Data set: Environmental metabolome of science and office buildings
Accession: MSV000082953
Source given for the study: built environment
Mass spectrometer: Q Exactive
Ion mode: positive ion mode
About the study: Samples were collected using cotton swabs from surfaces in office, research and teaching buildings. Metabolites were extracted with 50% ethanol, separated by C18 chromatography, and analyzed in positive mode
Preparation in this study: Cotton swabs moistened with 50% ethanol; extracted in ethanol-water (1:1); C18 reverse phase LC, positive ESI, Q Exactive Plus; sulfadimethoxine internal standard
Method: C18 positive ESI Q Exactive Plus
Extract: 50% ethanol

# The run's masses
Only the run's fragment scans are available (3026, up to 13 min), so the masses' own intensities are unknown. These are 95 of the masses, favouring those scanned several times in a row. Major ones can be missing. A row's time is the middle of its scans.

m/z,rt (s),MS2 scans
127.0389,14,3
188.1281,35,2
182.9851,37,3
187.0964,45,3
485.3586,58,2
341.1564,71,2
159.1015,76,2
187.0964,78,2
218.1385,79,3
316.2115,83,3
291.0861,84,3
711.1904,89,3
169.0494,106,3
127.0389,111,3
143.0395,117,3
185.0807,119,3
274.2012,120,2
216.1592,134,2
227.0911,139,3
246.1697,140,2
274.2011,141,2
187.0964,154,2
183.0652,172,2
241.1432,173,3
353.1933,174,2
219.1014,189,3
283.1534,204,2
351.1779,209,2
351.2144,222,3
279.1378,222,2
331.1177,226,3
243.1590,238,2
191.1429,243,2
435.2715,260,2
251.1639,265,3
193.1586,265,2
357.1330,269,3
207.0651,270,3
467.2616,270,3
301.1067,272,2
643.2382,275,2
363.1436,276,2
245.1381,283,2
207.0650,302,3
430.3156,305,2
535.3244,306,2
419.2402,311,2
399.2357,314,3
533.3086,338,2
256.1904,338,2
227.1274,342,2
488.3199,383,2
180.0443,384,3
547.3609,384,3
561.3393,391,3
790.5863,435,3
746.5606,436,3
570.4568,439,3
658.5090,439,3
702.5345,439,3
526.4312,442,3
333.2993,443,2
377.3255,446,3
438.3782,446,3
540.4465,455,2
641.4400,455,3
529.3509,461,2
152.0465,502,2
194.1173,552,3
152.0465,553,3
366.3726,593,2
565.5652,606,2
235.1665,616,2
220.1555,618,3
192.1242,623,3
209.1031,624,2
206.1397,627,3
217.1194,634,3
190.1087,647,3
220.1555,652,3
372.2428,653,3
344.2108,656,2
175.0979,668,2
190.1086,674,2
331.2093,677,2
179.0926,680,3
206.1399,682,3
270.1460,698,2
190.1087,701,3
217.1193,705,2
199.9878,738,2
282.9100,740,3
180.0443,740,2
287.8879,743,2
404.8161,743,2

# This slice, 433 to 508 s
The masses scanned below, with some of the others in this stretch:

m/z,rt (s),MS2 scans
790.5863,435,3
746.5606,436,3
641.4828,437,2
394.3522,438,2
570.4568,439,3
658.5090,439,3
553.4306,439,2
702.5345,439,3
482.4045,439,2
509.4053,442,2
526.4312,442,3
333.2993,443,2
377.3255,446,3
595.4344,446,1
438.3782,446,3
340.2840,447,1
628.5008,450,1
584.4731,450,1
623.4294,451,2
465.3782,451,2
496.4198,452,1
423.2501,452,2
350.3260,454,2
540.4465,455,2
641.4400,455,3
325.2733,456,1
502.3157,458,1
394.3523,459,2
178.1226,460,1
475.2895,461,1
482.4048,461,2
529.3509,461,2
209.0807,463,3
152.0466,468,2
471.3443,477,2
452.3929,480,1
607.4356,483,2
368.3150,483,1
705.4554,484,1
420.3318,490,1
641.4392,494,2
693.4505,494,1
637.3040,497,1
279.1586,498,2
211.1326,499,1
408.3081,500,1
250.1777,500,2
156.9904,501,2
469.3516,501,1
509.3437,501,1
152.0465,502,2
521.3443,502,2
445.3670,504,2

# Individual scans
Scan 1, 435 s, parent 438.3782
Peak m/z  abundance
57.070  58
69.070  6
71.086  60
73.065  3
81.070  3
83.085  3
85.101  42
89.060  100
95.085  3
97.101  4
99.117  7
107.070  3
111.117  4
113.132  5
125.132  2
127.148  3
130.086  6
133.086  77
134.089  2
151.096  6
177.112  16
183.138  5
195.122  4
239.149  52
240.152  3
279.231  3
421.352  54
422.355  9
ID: Ion C23H52NO6+, likely [M+NH4]+ of C23H48O6; structure open. (p = 0.99). Likely class: Organooxygen compounds.
Annotated peaks:
  m/z 421.352 C23H49O6+ (NH3 lost)
  m/z 239.149 C10H23O6+
  m/z 195.122 C8H19O5+
  m/z 183.138 C11H19O2+
  m/z 151.096 C6H15O4+
  m/z 113.132 C8H17+
  m/z 111.117 C8H15+
  m/z 99.117 C7H15+
  m/z 85.101 C6H13+
  m/z 71.086 C5H11+
  m/z 69.070 C5H9+
  m/z 57.070 C4H9+

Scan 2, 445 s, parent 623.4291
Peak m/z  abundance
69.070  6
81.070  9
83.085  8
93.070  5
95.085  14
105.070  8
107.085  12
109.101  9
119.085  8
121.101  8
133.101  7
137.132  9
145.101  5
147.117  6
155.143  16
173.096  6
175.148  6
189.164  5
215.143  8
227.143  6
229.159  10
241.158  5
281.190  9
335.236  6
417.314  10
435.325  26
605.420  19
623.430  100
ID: Composition C39H59O6+; not identified further. (p = 0.96).
Annotated peaks:
  m/z 623.430 precursor
  m/z 605.420 C39H57O5+ (H2O lost)
  m/z 435.325 C30H43O2+
  m/z 417.314 C30H41O+
  m/z 335.236 C24H31O+
  m/z 281.190 C20H25O+
  m/z 241.158 C17H21O+
  m/z 229.159 C16H21O+
  m/z 227.143 C16H19O+
  m/z 215.143 C15H19O+
  m/z 189.164 C14H21+
  m/z 175.148 C13H19+
  m/z 173.096 C12H13O+
  m/z 155.143 C10H19O+
  m/z 147.117 C11H15+
  m/z 145.101 C11H13+
  m/z 137.132 C10H17+
  m/z 133.101 C10H13+
  m/z 121.101 C9H13+
  m/z 119.085 C9H11+
  m/z 109.101 C8H13+
  m/z 107.085 C8H11+
  m/z 105.070 C8H9+
  m/z 95.085 C7H11+
  m/z 93.070 C7H9+
  m/z 83.085 C6H11+
  m/z 81.070 C6H9+
  m/z 69.070 C5H9+

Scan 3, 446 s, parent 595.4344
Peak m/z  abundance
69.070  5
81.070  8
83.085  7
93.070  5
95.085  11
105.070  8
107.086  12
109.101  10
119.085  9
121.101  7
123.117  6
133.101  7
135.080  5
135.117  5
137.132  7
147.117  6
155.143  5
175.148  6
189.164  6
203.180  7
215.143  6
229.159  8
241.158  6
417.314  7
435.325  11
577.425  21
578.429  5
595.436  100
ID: Level 4: C38H59O5+.
Annotated peaks:
  m/z 595.436 precursor
  m/z 577.425 C38H57O4+ (H2O lost)
  m/z 435.325 C30H43O2+
  m/z 417.314 C30H41O+
  m/z 241.158 C17H21O+
  m/z 229.159 C16H21O+
  m/z 215.143 C15H19O+
  m/z 203.180 C15H23+
  m/z 189.164 C14H21+
  m/z 175.148 C13H19+
  m/z 155.143 C10H19O+
  m/z 147.117 C11H15+
  m/z 137.132 C10H17+
  m/z 135.117 C10H15+
  m/z 135.080 C9H11O+
  m/z 133.101 C10H13+
  m/z 123.117 C9H15+
  m/z 121.101 C9H13+
  m/z 119.085 C9H11+
  m/z 109.101 C8H13+
  m/z 107.086 C8H11+
  m/z 105.070 C8H9+
  m/z 95.085 C7H11+
  m/z 93.070 C7H9+
  m/z 83.085 C6H11+
  m/z 81.070 C6H9+
  m/z 69.070 C5H9+

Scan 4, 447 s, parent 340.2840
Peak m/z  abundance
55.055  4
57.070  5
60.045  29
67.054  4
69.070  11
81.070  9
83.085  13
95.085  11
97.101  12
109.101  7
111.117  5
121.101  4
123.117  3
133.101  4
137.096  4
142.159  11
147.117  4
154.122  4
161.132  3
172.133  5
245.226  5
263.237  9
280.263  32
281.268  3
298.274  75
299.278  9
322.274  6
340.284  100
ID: Ion C20H38NO3+, likely [M+H]+ of C20H37NO3; structure open. (p = 0.80). Likely class: Fatty Acyls.
Annotated peaks:
  m/z 340.284 precursor
  m/z 322.274 C20H36NO2+ (H2O lost)
  m/z 298.274 C18H36NO2+ (C2H2O lost)
  m/z 280.263 C18H34NO+ (C2H4O2 lost)
  m/z 263.237 C18H31O+ (C2H7NO2 lost)
  m/z 245.226 C18H29+
  m/z 172.133 C9H18NO2+
  m/z 161.132 C12H17+
  m/z 154.122 C9H16NO+
  m/z 147.117 C11H15+
  m/z 142.159 C9H20N+
  m/z 137.096 C9H13O+
  m/z 133.101 C10H13+
  m/z 123.117 C9H15+
  m/z 121.101 C9H13+
  m/z 111.117 C8H15+
  m/z 109.101 C8H13+
  m/z 97.101 C7H13+
  m/z 95.085 C7H11+
  m/z 83.085 C6H11+
  m/z 81.070 C6H9+
  m/z 69.070 C5H9+
  m/z 67.054 C5H7+
  m/z 60.045 C2H6NO+
  m/z 57.070 C4H9+
  m/z 55.055 C4H7+

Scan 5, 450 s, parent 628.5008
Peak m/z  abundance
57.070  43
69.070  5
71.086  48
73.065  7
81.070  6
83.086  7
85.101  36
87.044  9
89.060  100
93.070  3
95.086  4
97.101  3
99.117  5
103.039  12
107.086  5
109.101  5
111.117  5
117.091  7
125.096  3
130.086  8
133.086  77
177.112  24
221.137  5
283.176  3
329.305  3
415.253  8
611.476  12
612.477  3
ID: Composition C32H70NO10+; not identified further. (p = 0.99). Likely class: Organooxygen compounds.
Annotated peaks:
  m/z 415.253 C18H39O10+
  m/z 221.137 C10H21O5+
  m/z 177.112 C8H17O4+
  m/z 133.086 C6H13O3+
  m/z 117.091 C6H13O2+
  m/z 111.117 C8H15+
  m/z 109.101 C8H13+
  m/z 107.086 C8H11+
  m/z 103.039 C4H7O3+
  m/z 99.117 C7H15+
  m/z 95.086 C7H11+
  m/z 89.060 C4H9O2+
  m/z 87.044 C4H7O2+
  m/z 85.101 C6H13+
  m/z 83.086 C6H11+
  m/z 81.070 C6H9+
  m/z 73.065 C4H9O+
  m/z 71.086 C5H11+
  m/z 69.070 C5H9+
  m/z 57.070 C4H9+

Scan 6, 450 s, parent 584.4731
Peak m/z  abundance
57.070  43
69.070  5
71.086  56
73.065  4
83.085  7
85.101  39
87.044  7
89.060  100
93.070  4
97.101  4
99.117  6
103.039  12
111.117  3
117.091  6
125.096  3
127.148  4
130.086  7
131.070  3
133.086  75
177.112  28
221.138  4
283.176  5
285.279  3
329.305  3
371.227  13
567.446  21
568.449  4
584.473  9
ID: Composition C30H66NO9+; not identified further. (p = 0.99). Likely class: Organooxygen compounds.
Annotated peaks:
  m/z 584.473 precursor
  m/z 567.446 C30H63O9+ (NH3 lost)
  m/z 371.227 C16H35O9+
  m/z 283.176 C12H27O7+
  m/z 221.138 C10H21O5+
  m/z 177.112 C8H17O4+
  m/z 133.086 C6H13O3+
  m/z 117.091 C6H13O2+
  m/z 103.039 C4H7O3+
  m/z 99.117 C7H15+
  m/z 89.060 C4H9O2+
  m/z 87.044 C4H7O2+
  m/z 85.101 C6H13+
  m/z 83.085 C6H11+
  m/z 73.065 C4H9O+
  m/z 71.086 C5H11+
  m/z 69.070 C5H9+
  m/z 57.070 C4H9+

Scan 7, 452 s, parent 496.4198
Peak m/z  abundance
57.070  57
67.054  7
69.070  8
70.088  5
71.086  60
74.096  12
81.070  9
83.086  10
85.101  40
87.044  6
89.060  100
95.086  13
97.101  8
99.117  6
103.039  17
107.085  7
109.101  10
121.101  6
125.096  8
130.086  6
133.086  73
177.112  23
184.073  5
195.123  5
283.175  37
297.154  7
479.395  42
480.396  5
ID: Ion C26H58NO7+, likely [M+NH4]+ of C26H54O7; structure open. (p = 0.95). Likely class: Organooxygen compounds.
Annotated peaks:
  m/z 479.395 C26H55O7+ (NH3 lost)
  m/z 283.175 C12H27O7+
  m/z 195.123 C8H19O5+
  m/z 125.096 C8H13O+
  m/z 121.101 C9H13+
  m/z 109.101 C8H13+
  m/z 107.085 C8H11+
  m/z 103.039 C4H7O3+
  m/z 99.117 C7H15+
  m/z 97.101 C7H13+
  m/z 95.086 C7H11+
  m/z 87.044 C4H7O2+
  m/z 85.101 C6H13+
  m/z 83.086 C6H11+
  m/z 81.070 C6H9+
  m/z 71.086 C5H11+
  m/z 69.070 C5H9+
  m/z 67.054 C5H7+
  m/z 57.070 C4H9+
Chance of each structure for C26H54O7 [M+NH4]+:
  48% 3,6,9,12,15,18-Hexaoxadotriacontan-1-ol, CCCCCCCCCCCCCCOCCOCCOCCOCCOCCOCCO
  52% not listed

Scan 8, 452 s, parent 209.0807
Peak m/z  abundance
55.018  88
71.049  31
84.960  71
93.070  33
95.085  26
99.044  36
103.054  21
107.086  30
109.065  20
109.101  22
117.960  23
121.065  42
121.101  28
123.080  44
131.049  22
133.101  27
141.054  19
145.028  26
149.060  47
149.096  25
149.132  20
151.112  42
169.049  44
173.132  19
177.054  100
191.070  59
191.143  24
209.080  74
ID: Composition C11H13O4+; not identified further. (p = 1.00).
Annotated peaks:
  m/z 209.080 precursor
  m/z 191.070 C11H11O3+ (H2O lost)
  m/z 177.054 C10H9O3+ (CH4O lost)
  m/z 169.049 C8H9O4+ (C3H4 lost)
  m/z 149.060 C9H9O2+ (C2H4O2 lost)
  m/z 145.028 C9H5O2+
  m/z 141.054 C7H9O3+ (C4H4O lost)
  m/z 131.049 C9H7O+ (C2H6O3 lost)
  m/z 121.101 C9H13+ (C2O4 lost)
  m/z 121.065 C8H9O+ (C3H4O3 lost)
  m/z 109.101 C8H13+ (C3O4 lost)
  m/z 109.065 C7H9O+
  m/z 107.086 C8H11+
  m/z 103.054 C8H7+
  m/z 99.044 C5H7O2+
  m/z 95.085 C7H11+
  m/z 93.070 C7H9+
  m/z 71.049 C4H7O+
  m/z 55.018 C3H3O+

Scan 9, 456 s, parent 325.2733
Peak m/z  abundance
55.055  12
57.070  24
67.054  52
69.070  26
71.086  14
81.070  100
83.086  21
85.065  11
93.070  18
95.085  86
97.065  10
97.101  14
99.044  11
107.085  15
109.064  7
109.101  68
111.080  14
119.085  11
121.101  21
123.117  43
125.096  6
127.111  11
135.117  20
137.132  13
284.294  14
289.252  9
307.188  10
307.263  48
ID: Composition C20H37O3+; not identified further. (p = 1.00).
Annotated peaks:
  m/z 307.263 C20H35O2+ (H2O lost)
  m/z 289.252 C20H33O+ (2 H2O lost)
  m/z 137.132 C10H17+
  m/z 135.117 C10H15+
  m/z 127.111 C8H15O+
  m/z 125.096 C8H13O+
  m/z 123.117 C9H15+
  m/z 121.101 C9H13+
  m/z 119.085 C9H11+
  m/z 111.080 C7H11O+
  m/z 109.101 C8H13+
  m/z 109.064 C7H9O+
  m/z 107.085 C8H11+
  m/z 99.044 C5H7O2+
  m/z 97.101 C7H13+
  m/z 97.065 C6H9O+
  m/z 95.085 C7H11+
  m/z 93.070 C7H9+
  m/z 85.065 C5H9O+
  m/z 83.086 C6H11+
  m/z 81.070 C6H9+
  m/z 71.086 C5H11+
  m/z 69.070 C5H9+
  m/z 67.054 C5H7+
  m/z 57.070 C4H9+
  m/z 55.055 C4H7+

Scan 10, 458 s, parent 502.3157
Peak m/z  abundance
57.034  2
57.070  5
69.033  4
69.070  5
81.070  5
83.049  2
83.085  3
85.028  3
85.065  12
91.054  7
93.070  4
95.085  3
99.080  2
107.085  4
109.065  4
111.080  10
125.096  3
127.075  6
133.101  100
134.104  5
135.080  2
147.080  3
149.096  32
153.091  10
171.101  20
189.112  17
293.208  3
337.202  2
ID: Level 3: C29H40O6 | [M+NH4]+ | C(O)C(O)C1OC(c2ccc(CCC)cc2)OC2C(CCC)OC(c3ccc(CCC)cc3)OC12 or isomer. Compound class: Benzenoids > Benzene and substituted derivatives.
Annotated peaks:
  m/z 189.112 C9H17O4+
  m/z 171.101 C9H15O3+
  m/z 153.091 C9H13O2+
  m/z 149.096 C10H13O+
  m/z 147.080 C10H11O+
  m/z 133.101 C10H13+
  m/z 109.065 C7H9O+
  m/z 91.054 C7H7+
  m/z 85.065 C5H9O+

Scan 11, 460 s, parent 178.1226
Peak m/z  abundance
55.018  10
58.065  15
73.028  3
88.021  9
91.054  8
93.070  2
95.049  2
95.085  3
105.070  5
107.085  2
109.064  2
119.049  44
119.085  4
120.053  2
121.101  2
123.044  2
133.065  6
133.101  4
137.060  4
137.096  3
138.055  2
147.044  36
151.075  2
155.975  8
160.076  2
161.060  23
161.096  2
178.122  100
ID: Composition C11H16NO+; not identified further. (p = 0.94).
Annotated peaks:
  m/z 178.122 precursor
  m/z 161.096 C11H13O+ (NH3 lost)
  m/z 137.096 C9H13O+ (C2H3N lost)
  m/z 133.101 C10H13+ (CH3NO lost)
  m/z 133.065 C9H9O+ (C2H7N lost)
  m/z 121.101 C9H13+ (C2H3NO lost)
  m/z 119.085 C9H11+ (C2H5NO lost)
  m/z 119.049 C8H7O+ (C3H9N lost)
  m/z 109.064 C7H9O+ (C4H7N lost)
  m/z 107.085 C8H11+ (C3H5NO lost)
  m/z 105.070 C8H9+ (C3H7NO lost)
  m/z 95.085 C7H11+ (C4H5NO lost)
  m/z 95.049 C6H7O+ (C5H9N lost)
  m/z 93.070 C7H9+ (C4H7NO lost)
  m/z 91.054 C7H7+ (C4H9NO lost)
  m/z 58.065 C3H8N+
  m/z 55.018 C3H3O+
Chance of each structure for C11H16NO [M]+:
  29% trimethyl(phenacyl)azanium, C[N+](C)(C)CC(=O)c1ccccc1
  6% (2-formylphenyl)methyl-trimethylazanium, C[N+](C)(C)Cc1ccccc1C=O
  65% not listed

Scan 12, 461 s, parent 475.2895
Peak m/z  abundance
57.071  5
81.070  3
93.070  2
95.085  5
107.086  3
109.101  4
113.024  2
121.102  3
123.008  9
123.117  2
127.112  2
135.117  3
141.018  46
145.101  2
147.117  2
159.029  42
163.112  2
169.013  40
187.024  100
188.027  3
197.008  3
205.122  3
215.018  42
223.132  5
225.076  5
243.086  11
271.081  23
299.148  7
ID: Ion C24H43O9+, likely [M+H]+ of C24H42O9; structure open. (p = 0.95). Likely class: Carboxylic acids and derivatives.
Annotated peaks:
  m/z 299.148 C15H23O6+
  m/z 243.086 C11H15O6+
  m/z 225.076 C11H13O5+
  m/z 223.132 C13H19O3+
  m/z 215.018 C8H7O7+
  m/z 187.024 C7H7O6+
  m/z 169.013 C7H5O5+
  m/z 159.029 C6H7O5+
  m/z 141.018 C6H5O4+
  m/z 95.085 C7H11+
  m/z 57.071 C4H9+

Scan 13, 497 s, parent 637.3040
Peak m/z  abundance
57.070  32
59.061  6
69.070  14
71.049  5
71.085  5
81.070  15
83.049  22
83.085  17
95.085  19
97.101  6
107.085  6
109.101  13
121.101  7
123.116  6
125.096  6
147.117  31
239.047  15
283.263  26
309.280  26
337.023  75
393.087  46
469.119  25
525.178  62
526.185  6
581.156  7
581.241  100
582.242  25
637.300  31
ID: Tentatively CC(C)(C)c1ccc(OP2(=O)OCC3(CO2)COP(=O)(Oc2ccc(C(C)(C)C)cc2C(C)(C)C)OC3)c(C(C)(C)C)c1 (C33H50O8P2, [M+H]+). (p = 0.61).
Annotated peaks:
  m/z 637.300 precursor
  m/z 581.241 C29H43O8P2+ (C4H8 lost)
  m/z 525.178 C25H35O8P2+
  m/z 393.087 C15H23O8P2+
  m/z 337.023 C11H15O8P2+
  m/z 283.263 C18H35O2+
  m/z 239.047 C11H12O4P+
  m/z 147.117 C11H15+
  m/z 125.096 C8H13O+
  m/z 123.116 C9H15+
  m/z 121.101 C9H13+
  m/z 109.101 C8H13+
  m/z 107.085 C8H11+
  m/z 97.101 C7H13+
  m/z 95.085 C7H11+
  m/z 83.085 C6H11+
  m/z 83.049 C5H7O+
  m/z 81.070 C6H9+
  m/z 71.085 C5H11+
  m/z 71.049 C4H7O+
  m/z 69.070 C5H9+
  m/z 57.070 C4H9+
Chance of each structure for C33H50O8P2 [M+H]+:
  61% CC(C)(C)c1ccc(OP2(=O)OCC3(CO2)COP(=O)(Oc2ccc(C(C)(C)C)cc2C(C)(C)C)OC3)c(C(C)(C)C)c1
  39% not listed

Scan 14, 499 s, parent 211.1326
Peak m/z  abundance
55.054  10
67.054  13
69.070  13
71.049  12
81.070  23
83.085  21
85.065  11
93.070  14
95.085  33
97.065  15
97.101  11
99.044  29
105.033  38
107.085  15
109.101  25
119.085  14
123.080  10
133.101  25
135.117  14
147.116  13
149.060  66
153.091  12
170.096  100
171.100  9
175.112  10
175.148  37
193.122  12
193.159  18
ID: Ion C12H19O3+, likely [M+H]+ of C12H18O3; structure open. (p = 0.91).
Annotated peaks:
  m/z 193.122 C12H17O2+ (H2O lost)
  m/z 175.112 C12H15O+ (2 H2O lost)
  m/z 153.091 C9H13O2+ (C3H6O lost)
  m/z 149.060 C9H9O2+
  m/z 147.116 C11H15+ (CH2O2 + H2O lost)
  m/z 135.117 C10H15+ (C2H4O3 lost)
  m/z 133.101 C10H13+ (C2H6O3 lost)
  m/z 119.085 C9H11+ (C3H8O3 lost)
  m/z 109.101 C8H13+
  m/z 107.085 C8H11+
  m/z 105.033 C7H5O+
  m/z 99.044 C5H7O2+
  m/z 97.101 C7H13+
  m/z 97.065 C6H9O+
  m/z 95.085 C7H11+
  m/z 93.070 C7H9+
  m/z 85.065 C5H9O+
  m/z 83.085 C6H11+
  m/z 81.070 C6H9+
  m/z 71.049 C4H7O+
  m/z 69.070 C5H9+
  m/z 67.054 C5H7+
  m/z 55.054 C4H7+

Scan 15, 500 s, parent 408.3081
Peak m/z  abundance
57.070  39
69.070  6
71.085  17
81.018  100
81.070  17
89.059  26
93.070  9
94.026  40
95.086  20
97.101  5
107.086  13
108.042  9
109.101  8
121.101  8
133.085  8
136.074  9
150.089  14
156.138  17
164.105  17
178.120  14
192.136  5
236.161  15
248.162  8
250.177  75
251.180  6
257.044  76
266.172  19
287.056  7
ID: Ion C22H43NNaO4+, likely [M+Na]+ of C22H43NO4; structure open. (p = 0.80).
Annotated peaks:
  m/z 266.172 C13H25NNaO3+
  m/z 250.177 C13H25NNaO2+
  m/z 248.162 C13H23NNaO2+
  m/z 192.136 C10H19NNaO+
  m/z 178.120 C9H17NNaO+
  m/z 164.105 C8H15NNaO+
  m/z 156.138 C9H18NO+
  m/z 150.089 C7H13NNaO+
  m/z 136.074 C6H11NNaO+
  m/z 121.101 C9H13+
  m/z 109.101 C8H13+
  m/z 108.042 C4H7NNaO+
  m/z 107.086 C8H11+
  m/z 97.101 C7H13+
  m/z 95.086 C7H11+
  m/z 94.026 C3H5NNaO+
  m/z 93.070 C7H9+
  m/z 81.070 C6H9+
  m/z 71.085 C5H11+
  m/z 69.070 C5H9+
  m/z 57.070 C4H9+

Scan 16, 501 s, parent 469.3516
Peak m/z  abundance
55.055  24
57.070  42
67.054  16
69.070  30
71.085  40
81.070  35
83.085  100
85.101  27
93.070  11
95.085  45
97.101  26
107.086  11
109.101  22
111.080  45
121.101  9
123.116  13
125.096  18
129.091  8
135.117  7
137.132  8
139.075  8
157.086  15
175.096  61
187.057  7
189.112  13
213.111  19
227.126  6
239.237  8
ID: Tentative composition C27H49O6+. (p = 0.88). Likely class: Glycerolipids.
Annotated peaks:
  m/z 239.237 C16H31O+
  m/z 213.111 C11H17O4+
  m/z 189.112 C9H17O4+
  m/z 175.096 C8H15O4+
  m/z 157.086 C8H13O3+
  m/z 139.075 C8H11O2+
  m/z 137.132 C10H17+
  m/z 135.117 C10H15+
  m/z 129.091 C7H13O2+
  m/z 125.096 C8H13O+
  m/z 123.116 C9H15+
  m/z 121.101 C9H13+
  m/z 111.080 C7H11O+
  m/z 109.101 C8H13+
  m/z 107.086 C8H11+
  m/z 97.101 C7H13+
  m/z 95.085 C7H11+
  m/z 93.070 C7H9+
  m/z 85.101 C6H13+
  m/z 83.085 C6H11+
  m/z 81.070 C6H9+
  m/z 71.085 C5H11+
  m/z 69.070 C5H9+
  m/z 67.054 C5H7+
  m/z 57.070 C4H9+
  m/z 55.055 C4H7+

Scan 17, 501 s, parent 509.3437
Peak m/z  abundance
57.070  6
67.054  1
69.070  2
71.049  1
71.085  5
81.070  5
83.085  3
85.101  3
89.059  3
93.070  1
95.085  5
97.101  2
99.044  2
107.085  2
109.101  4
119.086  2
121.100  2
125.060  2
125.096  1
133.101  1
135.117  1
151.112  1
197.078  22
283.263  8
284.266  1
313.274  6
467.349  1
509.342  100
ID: Ion C27H50NaO7+, likely [M+Na]+ of C27H50O7; structure open. (p = 0.89).
Annotated peaks:
  m/z 509.342 precursor
  m/z 313.274 C19H37O3+
  m/z 283.263 C18H35O2+
  m/z 197.078 C8H14NaO4+
  m/z 151.112 C10H15O+
  m/z 135.117 C10H15+
  m/z 133.101 C10H13+
  m/z 125.096 C8H13O+
  m/z 125.060 C7H9O2+
  m/z 121.100 C9H13+
  m/z 119.086 C9H11+
  m/z 109.101 C8H13+
  m/z 107.085 C8H11+
  m/z 99.044 C5H7O2+
  m/z 97.101 C7H13+
  m/z 95.085 C7H11+
  m/z 93.070 C7H9+
  m/z 85.101 C6H13+
  m/z 83.085 C6H11+
  m/z 81.070 C6H9+
  m/z 71.085 C5H11+
  m/z 71.049 C4H7O+
  m/z 69.070 C5H9+
  m/z 67.054 C5H7+
  m/z 57.070 C4H9+

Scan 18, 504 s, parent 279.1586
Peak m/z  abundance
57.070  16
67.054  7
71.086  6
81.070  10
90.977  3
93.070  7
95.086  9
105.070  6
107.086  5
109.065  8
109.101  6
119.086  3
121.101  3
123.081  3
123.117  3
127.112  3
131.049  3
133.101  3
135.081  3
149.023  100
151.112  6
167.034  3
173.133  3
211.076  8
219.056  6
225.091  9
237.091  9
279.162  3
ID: Ion C16H23O4+, likely [M+H]+ of C16H22O4; structure open. (p = 1.00). Likely class: Benzene and substituted derivatives.
Annotated peaks:
  m/z 279.162 precursor
  m/z 151.112 C10H15O+
  m/z 149.023 C8H5O3+
  m/z 109.101 C8H13+
  m/z 109.065 C7H9O+
  m/z 107.086 C8H11+
  m/z 105.070 C8H9+
  m/z 95.086 C7H11+
  m/z 93.070 C7H9+
  m/z 81.070 C6H9+
  m/z 71.086 C5H11+
  m/z 67.054 C5H7+
  m/z 57.070 C4H9+

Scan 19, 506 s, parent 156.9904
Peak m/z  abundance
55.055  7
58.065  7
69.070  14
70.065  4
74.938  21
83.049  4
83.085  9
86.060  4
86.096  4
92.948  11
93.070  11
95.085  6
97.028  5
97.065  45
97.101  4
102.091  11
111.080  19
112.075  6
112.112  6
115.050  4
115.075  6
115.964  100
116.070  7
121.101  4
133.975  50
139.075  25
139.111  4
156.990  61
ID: Unassigned.

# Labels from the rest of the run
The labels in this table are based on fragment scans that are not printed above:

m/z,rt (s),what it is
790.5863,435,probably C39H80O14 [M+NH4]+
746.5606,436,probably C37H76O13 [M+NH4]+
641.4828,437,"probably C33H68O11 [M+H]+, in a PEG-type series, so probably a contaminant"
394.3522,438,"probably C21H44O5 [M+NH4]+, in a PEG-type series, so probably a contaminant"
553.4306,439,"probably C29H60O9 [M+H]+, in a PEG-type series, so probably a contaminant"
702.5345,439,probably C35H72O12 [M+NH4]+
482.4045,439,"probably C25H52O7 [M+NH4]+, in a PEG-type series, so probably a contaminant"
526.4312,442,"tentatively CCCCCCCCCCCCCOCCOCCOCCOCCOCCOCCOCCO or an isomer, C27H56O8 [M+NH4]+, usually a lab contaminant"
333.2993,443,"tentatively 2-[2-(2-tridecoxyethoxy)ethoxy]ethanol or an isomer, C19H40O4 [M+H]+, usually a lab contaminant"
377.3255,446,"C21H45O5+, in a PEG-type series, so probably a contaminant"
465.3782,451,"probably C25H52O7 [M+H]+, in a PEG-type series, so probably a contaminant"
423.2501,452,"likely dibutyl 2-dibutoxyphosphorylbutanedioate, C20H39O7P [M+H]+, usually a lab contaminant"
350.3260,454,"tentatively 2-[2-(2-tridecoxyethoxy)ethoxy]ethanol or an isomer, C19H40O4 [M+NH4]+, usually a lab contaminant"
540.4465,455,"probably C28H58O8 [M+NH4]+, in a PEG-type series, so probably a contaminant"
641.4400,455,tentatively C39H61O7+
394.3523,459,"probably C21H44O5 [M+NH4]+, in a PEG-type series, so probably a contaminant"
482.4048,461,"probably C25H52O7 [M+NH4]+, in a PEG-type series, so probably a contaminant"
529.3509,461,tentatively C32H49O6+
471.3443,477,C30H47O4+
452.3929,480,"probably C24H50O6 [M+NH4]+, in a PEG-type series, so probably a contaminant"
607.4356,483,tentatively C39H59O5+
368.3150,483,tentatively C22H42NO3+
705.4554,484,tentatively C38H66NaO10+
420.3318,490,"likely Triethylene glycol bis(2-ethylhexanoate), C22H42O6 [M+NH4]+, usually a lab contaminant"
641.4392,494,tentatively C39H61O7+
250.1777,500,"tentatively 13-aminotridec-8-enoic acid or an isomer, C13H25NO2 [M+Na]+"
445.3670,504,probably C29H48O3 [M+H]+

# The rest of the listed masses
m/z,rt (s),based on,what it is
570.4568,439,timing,"probably [M+NH4]+ of the molecule that gives 553.4306 (C29H60O9), in a PEG-type series, so probably a contaminant"
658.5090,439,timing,"probably [M+NH4]+ of the molecule that gives 641.4828 (C33H68O11), in a PEG-type series, so probably a contaminant"
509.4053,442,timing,"probably [M+H]+ of the molecule that gives 526.4312 (tentatively CCCCCCCCCCCCCOCCOCCOCCOCCOCCOCCOCCO or an isomer), usually a lab contaminant"
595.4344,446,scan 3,C38H59O5+
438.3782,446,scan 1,"probably C23H48O6 [M+NH4]+, in a PEG-type series, so probably a contaminant"
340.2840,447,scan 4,probably C20H37NO3 [M+H]+
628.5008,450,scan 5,"C32H70NO10+, in a PEG-type series, so probably a contaminant"
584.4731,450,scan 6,"C30H66NO9+, in a PEG-type series, so probably a contaminant"
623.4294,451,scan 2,C39H59O6+
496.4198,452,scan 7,"probably C26H54O7 [M+NH4]+, in a PEG-type series, so probably a contaminant"
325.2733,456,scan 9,C20H37O3+
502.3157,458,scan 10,"tentatively CCCc1ccc(C2OC(C(O)CO)C3OC(c4ccc(CCC)cc4)OC(CCC)C3O2)cc1 or an isomer, C29H40O6 [M+NH4]+"
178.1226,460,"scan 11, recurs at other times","C11H16NO+ (perhaps background, or a peak's tail)"
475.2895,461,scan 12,probably C24H42O9 [M+H]+
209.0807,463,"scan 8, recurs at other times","C11H13O4+ (perhaps background, or a peak's tail)"
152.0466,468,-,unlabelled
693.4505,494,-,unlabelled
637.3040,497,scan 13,"tentatively CC(C)(C)c1ccc(OP2(=O)OCC3(CO2)COP(=O)(Oc2ccc(C(C)(C)C)cc2C(C)(C)C)OC3)c(C(C)(C)C)c1, C33H50O8P2 [M+H]+, usually a lab contaminant"
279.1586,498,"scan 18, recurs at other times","probably C16H22O4 [M+H]+ (perhaps background, or a peak's tail)"
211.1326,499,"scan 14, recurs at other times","probably C12H18O3 [M+H]+ (perhaps background, or a peak's tail)"
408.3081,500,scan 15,probably C22H43NO4 [M+Na]+
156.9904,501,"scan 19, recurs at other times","unlabelled (perhaps background, or a peak's tail)"
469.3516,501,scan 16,tentatively C27H49O6+
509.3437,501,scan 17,probably C27H50O7 [M+Na]+
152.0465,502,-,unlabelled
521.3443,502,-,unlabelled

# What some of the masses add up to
- At 437 s, 2 masses probably come from one molecule, C33H68O11, in a PEG-type series, so probably a contaminant: 641.4828 [M+H]+ and 658.5090 [M+NH4]+.
- At 439 s, 2 masses probably come from one molecule, C29H60O9, in a PEG-type series, so probably a contaminant: 553.4306 [M+H]+ and 570.4568 [M+NH4]+.
- At 442 s, 2 masses probably come from one molecule, tentatively CCCCCCCCCCCCCOCCOCCOCCOCCOCCOCCOCCO or an isomer (C27H56O8), usually a lab contaminant: 526.4312 [M+NH4]+ and 509.4053 [M+H]+.